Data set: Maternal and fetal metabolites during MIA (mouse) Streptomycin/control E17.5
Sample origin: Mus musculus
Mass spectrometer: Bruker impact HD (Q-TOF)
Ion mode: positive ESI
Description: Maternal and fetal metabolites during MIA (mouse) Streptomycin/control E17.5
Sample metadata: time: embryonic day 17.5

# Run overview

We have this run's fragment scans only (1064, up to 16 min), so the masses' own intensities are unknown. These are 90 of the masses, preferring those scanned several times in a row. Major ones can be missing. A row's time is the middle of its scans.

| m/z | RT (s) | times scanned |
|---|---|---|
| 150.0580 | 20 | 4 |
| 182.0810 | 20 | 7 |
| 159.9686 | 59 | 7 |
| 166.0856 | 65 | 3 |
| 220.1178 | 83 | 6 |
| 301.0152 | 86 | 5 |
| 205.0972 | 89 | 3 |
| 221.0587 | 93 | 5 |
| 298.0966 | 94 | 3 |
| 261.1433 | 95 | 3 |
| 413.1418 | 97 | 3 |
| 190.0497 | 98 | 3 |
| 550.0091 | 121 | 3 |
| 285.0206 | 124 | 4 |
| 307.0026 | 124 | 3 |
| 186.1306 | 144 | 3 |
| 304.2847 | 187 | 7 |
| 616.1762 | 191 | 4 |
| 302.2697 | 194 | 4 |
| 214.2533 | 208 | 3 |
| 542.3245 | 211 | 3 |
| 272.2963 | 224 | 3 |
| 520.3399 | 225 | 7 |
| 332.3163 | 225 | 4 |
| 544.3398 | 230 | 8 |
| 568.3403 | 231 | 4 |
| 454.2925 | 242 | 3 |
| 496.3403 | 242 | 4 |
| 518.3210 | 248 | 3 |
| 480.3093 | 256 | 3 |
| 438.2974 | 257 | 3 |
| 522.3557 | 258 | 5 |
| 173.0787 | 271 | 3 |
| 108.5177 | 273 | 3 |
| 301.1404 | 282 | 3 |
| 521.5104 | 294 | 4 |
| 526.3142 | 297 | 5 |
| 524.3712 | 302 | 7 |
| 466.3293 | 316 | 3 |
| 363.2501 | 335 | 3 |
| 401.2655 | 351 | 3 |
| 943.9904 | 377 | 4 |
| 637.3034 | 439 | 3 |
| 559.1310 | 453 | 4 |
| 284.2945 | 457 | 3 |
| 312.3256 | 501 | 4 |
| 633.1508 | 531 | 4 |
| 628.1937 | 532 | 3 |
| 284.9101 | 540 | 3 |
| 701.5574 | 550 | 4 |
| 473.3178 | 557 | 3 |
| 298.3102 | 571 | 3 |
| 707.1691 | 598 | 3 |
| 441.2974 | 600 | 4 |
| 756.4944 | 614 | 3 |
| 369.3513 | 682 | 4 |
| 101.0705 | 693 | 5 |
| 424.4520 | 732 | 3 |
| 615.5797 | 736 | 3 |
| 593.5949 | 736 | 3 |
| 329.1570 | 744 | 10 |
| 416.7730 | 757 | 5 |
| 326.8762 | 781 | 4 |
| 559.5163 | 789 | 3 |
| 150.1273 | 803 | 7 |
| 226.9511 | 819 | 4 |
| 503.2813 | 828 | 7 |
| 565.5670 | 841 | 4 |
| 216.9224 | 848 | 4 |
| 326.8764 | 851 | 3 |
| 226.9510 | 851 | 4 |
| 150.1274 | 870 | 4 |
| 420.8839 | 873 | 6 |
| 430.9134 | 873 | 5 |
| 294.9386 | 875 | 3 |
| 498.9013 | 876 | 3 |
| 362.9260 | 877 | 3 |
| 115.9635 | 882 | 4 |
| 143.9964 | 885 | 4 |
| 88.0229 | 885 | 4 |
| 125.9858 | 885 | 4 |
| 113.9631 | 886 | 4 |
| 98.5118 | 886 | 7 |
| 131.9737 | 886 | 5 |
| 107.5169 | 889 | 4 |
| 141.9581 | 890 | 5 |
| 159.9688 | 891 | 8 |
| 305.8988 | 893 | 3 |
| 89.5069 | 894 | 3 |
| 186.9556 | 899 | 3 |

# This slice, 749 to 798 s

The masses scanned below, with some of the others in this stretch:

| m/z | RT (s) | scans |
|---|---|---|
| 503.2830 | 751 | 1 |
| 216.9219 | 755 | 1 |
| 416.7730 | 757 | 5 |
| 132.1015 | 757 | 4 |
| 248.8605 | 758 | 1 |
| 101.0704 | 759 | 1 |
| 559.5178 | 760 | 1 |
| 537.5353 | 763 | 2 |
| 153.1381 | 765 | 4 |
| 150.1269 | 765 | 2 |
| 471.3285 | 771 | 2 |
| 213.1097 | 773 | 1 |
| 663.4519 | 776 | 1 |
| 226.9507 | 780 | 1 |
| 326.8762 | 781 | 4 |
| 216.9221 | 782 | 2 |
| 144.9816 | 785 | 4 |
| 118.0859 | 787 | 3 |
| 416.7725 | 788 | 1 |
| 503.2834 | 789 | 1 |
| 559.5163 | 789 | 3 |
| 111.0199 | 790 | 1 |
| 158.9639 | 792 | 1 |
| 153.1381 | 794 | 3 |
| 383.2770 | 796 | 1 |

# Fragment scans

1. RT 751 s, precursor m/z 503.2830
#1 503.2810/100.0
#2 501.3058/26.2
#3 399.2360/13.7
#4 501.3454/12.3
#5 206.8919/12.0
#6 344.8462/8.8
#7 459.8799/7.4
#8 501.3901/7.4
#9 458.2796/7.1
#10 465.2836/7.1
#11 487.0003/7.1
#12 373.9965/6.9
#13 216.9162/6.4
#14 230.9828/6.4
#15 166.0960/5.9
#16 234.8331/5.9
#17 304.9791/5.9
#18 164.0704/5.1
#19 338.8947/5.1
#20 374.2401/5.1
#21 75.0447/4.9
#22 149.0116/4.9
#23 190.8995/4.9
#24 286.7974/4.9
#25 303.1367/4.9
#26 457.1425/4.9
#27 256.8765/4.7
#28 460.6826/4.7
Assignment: Neutral losses: C5H7NO3 to 374.2401. No formula scored well. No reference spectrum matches.

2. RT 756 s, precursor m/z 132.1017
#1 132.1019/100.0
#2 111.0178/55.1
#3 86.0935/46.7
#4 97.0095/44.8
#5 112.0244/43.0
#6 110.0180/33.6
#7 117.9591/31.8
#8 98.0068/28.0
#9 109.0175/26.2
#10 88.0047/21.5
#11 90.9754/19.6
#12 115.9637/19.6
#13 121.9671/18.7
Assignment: Ion formula probably C6H14NO2+. Much of the strong signal is not assigned to this ion.

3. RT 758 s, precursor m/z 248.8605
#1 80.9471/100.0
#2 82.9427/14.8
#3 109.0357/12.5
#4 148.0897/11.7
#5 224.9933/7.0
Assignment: Ion formula probably C6H2Cl5+. Much of the strong signal is not assigned to this ion.

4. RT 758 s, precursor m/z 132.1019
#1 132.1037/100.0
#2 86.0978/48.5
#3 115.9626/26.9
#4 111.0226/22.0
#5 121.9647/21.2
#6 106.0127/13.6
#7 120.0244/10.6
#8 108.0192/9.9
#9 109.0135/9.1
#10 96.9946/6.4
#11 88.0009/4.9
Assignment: The ion is C6H14NO2+. This scan alone may not settle the call.

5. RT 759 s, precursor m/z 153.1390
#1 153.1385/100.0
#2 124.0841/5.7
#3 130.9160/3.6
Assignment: Ion formula probably C9H17N2+. This scan alone may not settle the call.

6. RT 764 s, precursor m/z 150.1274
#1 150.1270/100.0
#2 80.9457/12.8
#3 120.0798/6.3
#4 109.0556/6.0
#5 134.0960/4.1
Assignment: The ion is C10H16N+.

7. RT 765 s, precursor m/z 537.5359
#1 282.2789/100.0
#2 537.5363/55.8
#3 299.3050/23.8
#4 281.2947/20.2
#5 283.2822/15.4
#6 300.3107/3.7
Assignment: Tentatively N-[2-(hexadecanoylamino)ethyl]hexadecanamide, CCCCCCCCCCCCCCCC(=O)NCCNC(=O)CCCCCCCCCCCCCCC or a related isomer (C34H68N2O2, [M+H]+). Likely class: Fatty Acyls.
Peaks: 281.2947 C18H37N2+ | 282.2789 C18H36NO+ | 299.3050 C18H39N2O+ | 537.5363 C34H69N2O2+ precursor
Possible structures for C34H68N2O2 [M+H]+ (probability): 40% N-[2-(hexadecanoylamino)ethyl]hexadecanamide, CCCCCCCCCCCCCCCC(=O)NCCNC(=O)CCCCCCCCCCCCCCC | 60% other

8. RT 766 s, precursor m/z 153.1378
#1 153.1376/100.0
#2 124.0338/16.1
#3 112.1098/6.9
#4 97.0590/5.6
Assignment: Ion formula probably C9H17N2+. This scan alone may not settle the call.

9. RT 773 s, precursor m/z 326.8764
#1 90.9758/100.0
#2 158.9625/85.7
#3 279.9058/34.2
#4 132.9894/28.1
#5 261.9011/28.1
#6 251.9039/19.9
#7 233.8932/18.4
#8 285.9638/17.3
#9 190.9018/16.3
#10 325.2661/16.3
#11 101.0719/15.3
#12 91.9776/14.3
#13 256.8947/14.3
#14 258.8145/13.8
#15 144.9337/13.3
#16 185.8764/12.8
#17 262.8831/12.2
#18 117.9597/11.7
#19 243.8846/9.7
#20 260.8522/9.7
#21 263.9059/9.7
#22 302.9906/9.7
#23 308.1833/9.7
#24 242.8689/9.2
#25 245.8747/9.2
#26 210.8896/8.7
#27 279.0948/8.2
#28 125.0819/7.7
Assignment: Neutral losses: C5H8 to 258.8145. No formula scored well. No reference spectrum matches.

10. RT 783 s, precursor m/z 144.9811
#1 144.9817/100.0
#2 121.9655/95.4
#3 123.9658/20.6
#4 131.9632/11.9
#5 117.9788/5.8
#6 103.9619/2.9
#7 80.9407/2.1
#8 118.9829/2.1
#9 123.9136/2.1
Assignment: Likely inorganic or metal-containing ion.

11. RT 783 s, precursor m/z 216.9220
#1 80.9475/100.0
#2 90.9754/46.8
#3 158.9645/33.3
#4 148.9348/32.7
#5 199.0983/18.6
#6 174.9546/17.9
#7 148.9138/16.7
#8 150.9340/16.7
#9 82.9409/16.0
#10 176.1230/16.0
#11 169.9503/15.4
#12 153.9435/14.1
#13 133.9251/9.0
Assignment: Likely inorganic or metal-containing ion.

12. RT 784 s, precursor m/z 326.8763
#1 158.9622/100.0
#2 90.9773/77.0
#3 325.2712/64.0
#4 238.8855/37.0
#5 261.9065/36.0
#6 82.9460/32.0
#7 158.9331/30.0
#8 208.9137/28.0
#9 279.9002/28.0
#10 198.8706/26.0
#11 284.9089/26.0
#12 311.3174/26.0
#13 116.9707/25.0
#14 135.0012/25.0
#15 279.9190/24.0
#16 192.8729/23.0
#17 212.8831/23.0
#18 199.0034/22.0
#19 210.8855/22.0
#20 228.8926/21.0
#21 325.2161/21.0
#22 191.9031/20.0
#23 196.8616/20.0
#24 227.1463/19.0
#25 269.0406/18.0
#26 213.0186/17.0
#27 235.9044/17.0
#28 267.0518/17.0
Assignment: Ion formula probably C8H4Cl4NaO4+. Much of the strong signal is not assigned to this ion.

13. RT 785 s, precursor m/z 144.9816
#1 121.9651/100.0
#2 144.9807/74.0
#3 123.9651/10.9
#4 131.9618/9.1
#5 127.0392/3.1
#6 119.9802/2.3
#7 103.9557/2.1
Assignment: Likely inorganic or metal-containing ion.

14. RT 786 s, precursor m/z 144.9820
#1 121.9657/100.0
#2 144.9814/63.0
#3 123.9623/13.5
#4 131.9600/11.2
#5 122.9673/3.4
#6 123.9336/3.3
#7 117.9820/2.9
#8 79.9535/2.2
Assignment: Likely inorganic or metal-containing ion.

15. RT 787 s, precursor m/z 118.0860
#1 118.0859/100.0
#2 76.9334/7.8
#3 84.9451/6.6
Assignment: Ion formula probably C5H12NO2+. This scan alone may not settle the call.

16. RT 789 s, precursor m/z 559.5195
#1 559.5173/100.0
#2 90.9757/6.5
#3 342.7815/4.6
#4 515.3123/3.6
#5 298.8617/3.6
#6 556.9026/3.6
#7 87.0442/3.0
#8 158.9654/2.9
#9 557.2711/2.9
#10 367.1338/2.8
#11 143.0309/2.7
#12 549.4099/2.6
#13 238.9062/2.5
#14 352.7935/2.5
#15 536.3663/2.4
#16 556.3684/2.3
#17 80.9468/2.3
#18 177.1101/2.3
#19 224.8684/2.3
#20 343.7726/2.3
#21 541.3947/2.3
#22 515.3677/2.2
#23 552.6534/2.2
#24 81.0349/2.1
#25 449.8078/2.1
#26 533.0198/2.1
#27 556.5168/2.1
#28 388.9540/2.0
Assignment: No formula scored well. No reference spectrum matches.

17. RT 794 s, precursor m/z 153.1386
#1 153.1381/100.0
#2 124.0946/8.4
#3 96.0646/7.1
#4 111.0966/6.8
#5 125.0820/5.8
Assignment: Ion formula probably C9H17N2+.

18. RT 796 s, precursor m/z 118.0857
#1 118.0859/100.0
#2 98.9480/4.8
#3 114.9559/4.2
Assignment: Ion formula probably C5H12NO2+.

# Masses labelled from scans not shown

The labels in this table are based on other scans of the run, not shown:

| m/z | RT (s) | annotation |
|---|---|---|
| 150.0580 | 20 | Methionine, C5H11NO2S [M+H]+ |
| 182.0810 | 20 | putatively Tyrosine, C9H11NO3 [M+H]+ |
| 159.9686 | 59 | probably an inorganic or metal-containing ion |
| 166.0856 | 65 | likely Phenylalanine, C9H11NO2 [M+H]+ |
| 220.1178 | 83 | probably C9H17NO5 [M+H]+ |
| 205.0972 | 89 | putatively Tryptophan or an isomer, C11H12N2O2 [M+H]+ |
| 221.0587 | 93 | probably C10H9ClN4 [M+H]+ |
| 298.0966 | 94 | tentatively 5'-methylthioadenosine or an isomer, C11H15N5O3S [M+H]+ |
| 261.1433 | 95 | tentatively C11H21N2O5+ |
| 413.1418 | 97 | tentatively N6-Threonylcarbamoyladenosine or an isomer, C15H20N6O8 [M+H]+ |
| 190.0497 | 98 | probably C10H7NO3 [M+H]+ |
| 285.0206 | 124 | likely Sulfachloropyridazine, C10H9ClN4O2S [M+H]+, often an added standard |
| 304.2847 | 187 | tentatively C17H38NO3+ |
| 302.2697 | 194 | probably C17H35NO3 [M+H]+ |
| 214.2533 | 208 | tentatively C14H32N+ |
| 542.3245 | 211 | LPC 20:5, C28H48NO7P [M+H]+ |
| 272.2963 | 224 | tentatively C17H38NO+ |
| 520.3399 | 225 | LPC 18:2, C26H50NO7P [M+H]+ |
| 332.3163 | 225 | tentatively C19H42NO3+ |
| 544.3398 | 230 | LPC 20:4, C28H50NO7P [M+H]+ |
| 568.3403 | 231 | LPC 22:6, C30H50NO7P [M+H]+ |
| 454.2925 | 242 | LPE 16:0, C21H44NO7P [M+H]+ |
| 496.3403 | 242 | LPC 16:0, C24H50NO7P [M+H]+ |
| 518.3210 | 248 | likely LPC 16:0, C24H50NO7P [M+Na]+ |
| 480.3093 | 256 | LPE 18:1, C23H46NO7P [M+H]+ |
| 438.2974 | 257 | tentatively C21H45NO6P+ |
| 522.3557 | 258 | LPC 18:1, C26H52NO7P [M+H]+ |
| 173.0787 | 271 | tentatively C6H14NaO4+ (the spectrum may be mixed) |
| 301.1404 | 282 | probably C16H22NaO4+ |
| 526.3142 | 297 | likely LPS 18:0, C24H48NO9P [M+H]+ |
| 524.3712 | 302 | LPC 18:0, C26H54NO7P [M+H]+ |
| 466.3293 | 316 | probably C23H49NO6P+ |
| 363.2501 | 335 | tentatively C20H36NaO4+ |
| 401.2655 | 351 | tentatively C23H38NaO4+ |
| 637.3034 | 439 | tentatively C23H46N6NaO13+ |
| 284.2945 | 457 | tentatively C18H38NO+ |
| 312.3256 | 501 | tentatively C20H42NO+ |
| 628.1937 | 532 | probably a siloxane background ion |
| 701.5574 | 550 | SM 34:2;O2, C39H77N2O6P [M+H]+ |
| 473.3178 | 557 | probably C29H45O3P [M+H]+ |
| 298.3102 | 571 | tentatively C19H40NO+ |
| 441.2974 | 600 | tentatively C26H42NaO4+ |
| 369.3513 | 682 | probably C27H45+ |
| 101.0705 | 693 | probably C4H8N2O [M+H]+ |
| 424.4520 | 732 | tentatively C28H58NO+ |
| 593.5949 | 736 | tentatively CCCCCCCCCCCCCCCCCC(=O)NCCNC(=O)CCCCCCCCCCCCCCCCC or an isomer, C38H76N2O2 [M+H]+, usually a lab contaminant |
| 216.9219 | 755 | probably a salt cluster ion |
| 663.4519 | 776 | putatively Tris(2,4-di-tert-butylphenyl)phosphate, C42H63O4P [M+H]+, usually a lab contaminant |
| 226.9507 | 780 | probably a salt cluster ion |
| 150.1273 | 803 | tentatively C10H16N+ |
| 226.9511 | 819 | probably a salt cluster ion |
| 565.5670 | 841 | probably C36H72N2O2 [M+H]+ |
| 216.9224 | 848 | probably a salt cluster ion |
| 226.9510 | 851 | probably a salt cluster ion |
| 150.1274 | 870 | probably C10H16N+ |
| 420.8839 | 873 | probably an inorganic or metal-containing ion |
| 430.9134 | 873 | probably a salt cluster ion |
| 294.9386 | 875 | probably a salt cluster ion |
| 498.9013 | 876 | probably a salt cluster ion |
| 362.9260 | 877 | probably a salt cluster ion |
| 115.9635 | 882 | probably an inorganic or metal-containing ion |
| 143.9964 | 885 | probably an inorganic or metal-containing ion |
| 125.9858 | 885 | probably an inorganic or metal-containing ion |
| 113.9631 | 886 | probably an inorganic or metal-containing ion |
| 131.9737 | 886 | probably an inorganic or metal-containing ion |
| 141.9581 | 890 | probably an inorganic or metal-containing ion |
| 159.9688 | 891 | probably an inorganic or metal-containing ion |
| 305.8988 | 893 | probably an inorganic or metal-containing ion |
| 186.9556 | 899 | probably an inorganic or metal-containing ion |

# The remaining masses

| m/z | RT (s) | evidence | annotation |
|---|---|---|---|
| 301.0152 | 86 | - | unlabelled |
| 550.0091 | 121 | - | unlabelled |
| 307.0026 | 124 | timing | probably [M+Na]+ of the molecule that gives 285.0206 (likely Sulfachloropyridazine), often an added standard |
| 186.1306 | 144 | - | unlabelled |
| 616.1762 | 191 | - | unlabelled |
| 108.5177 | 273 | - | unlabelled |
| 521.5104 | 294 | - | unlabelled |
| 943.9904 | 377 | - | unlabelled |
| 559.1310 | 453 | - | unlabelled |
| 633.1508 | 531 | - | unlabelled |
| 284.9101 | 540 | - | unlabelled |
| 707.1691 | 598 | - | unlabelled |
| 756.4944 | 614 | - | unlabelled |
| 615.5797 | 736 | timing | probably [M+Na]+ of the molecule that gives 593.5949 (C38H76N2O2), usually a lab contaminant |
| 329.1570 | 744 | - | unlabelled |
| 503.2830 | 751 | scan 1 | unlabelled |
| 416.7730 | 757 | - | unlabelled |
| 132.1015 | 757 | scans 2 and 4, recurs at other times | tentatively C6H14NO2+ (the spectrum may be mixed) (perhaps background, or a peak's tail) |
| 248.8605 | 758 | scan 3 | tentatively C6H2Cl5+ (the spectrum may be mixed) |
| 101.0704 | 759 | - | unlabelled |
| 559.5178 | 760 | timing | probably [M+Na]+ of the molecule that gives 537.5353 (tentatively N-[2-(hexadecanoylamino)ethyl]hexadecanamide or an isomer), usually a lab contaminant |
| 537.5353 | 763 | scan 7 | tentatively N-[2-(hexadecanoylamino)ethyl]hexadecanamide or an isomer, C34H68N2O2 [M+H]+, usually a lab contaminant |
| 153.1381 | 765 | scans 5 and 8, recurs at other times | tentatively C9H17N2+ (perhaps background, or a peak's tail) |
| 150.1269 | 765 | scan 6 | probably C10H16N+ |
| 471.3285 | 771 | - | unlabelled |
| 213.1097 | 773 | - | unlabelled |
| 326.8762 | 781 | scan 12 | tentatively C8H4Cl4NaO4+ (the spectrum may be mixed) |
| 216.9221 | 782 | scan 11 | probably an inorganic or metal-containing ion |
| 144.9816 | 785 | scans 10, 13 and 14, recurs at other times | probably an inorganic or metal-containing ion (perhaps background, or a peak's tail) |
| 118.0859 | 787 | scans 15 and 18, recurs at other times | tentatively C5H12NO2+ (perhaps background, or a peak's tail) |
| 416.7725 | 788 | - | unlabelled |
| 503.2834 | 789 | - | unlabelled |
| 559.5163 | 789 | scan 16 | unlabelled |
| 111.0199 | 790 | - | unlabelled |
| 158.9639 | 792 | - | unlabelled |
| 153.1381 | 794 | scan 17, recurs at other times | tentatively C9H17N2+ (perhaps background, or a peak's tail) |
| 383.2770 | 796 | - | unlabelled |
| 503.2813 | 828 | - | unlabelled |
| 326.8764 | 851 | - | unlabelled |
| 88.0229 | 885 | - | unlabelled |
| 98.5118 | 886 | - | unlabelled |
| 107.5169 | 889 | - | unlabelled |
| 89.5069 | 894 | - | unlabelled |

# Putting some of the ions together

- At 124 s, 2 masses probably come from one molecule, likely Sulfachloropyridazine (C10H9ClN4O2S), often an added standard: 285.0206 [M+H]+ and 307.0026 [M+Na]+.
- At 736 s, 2 masses probably come from one molecule, tentatively CCCCCCCCCCCCCCCCCC(=O)NCCNC(=O)CCCCCCCCCCCCCCCCC or an isomer (C38H76N2O2), usually a lab contaminant: 593.5949 [M+H]+ and 615.5797 [M+Na]+.
- At 763 s, 2 masses probably come from one molecule, tentatively N-[2-(hexadecanoylamino)ethyl]hexadecanamide or an isomer (C34H68N2O2), usually a lab contaminant: 537.5353 [M+H]+ and 559.5178 [M+Na]+.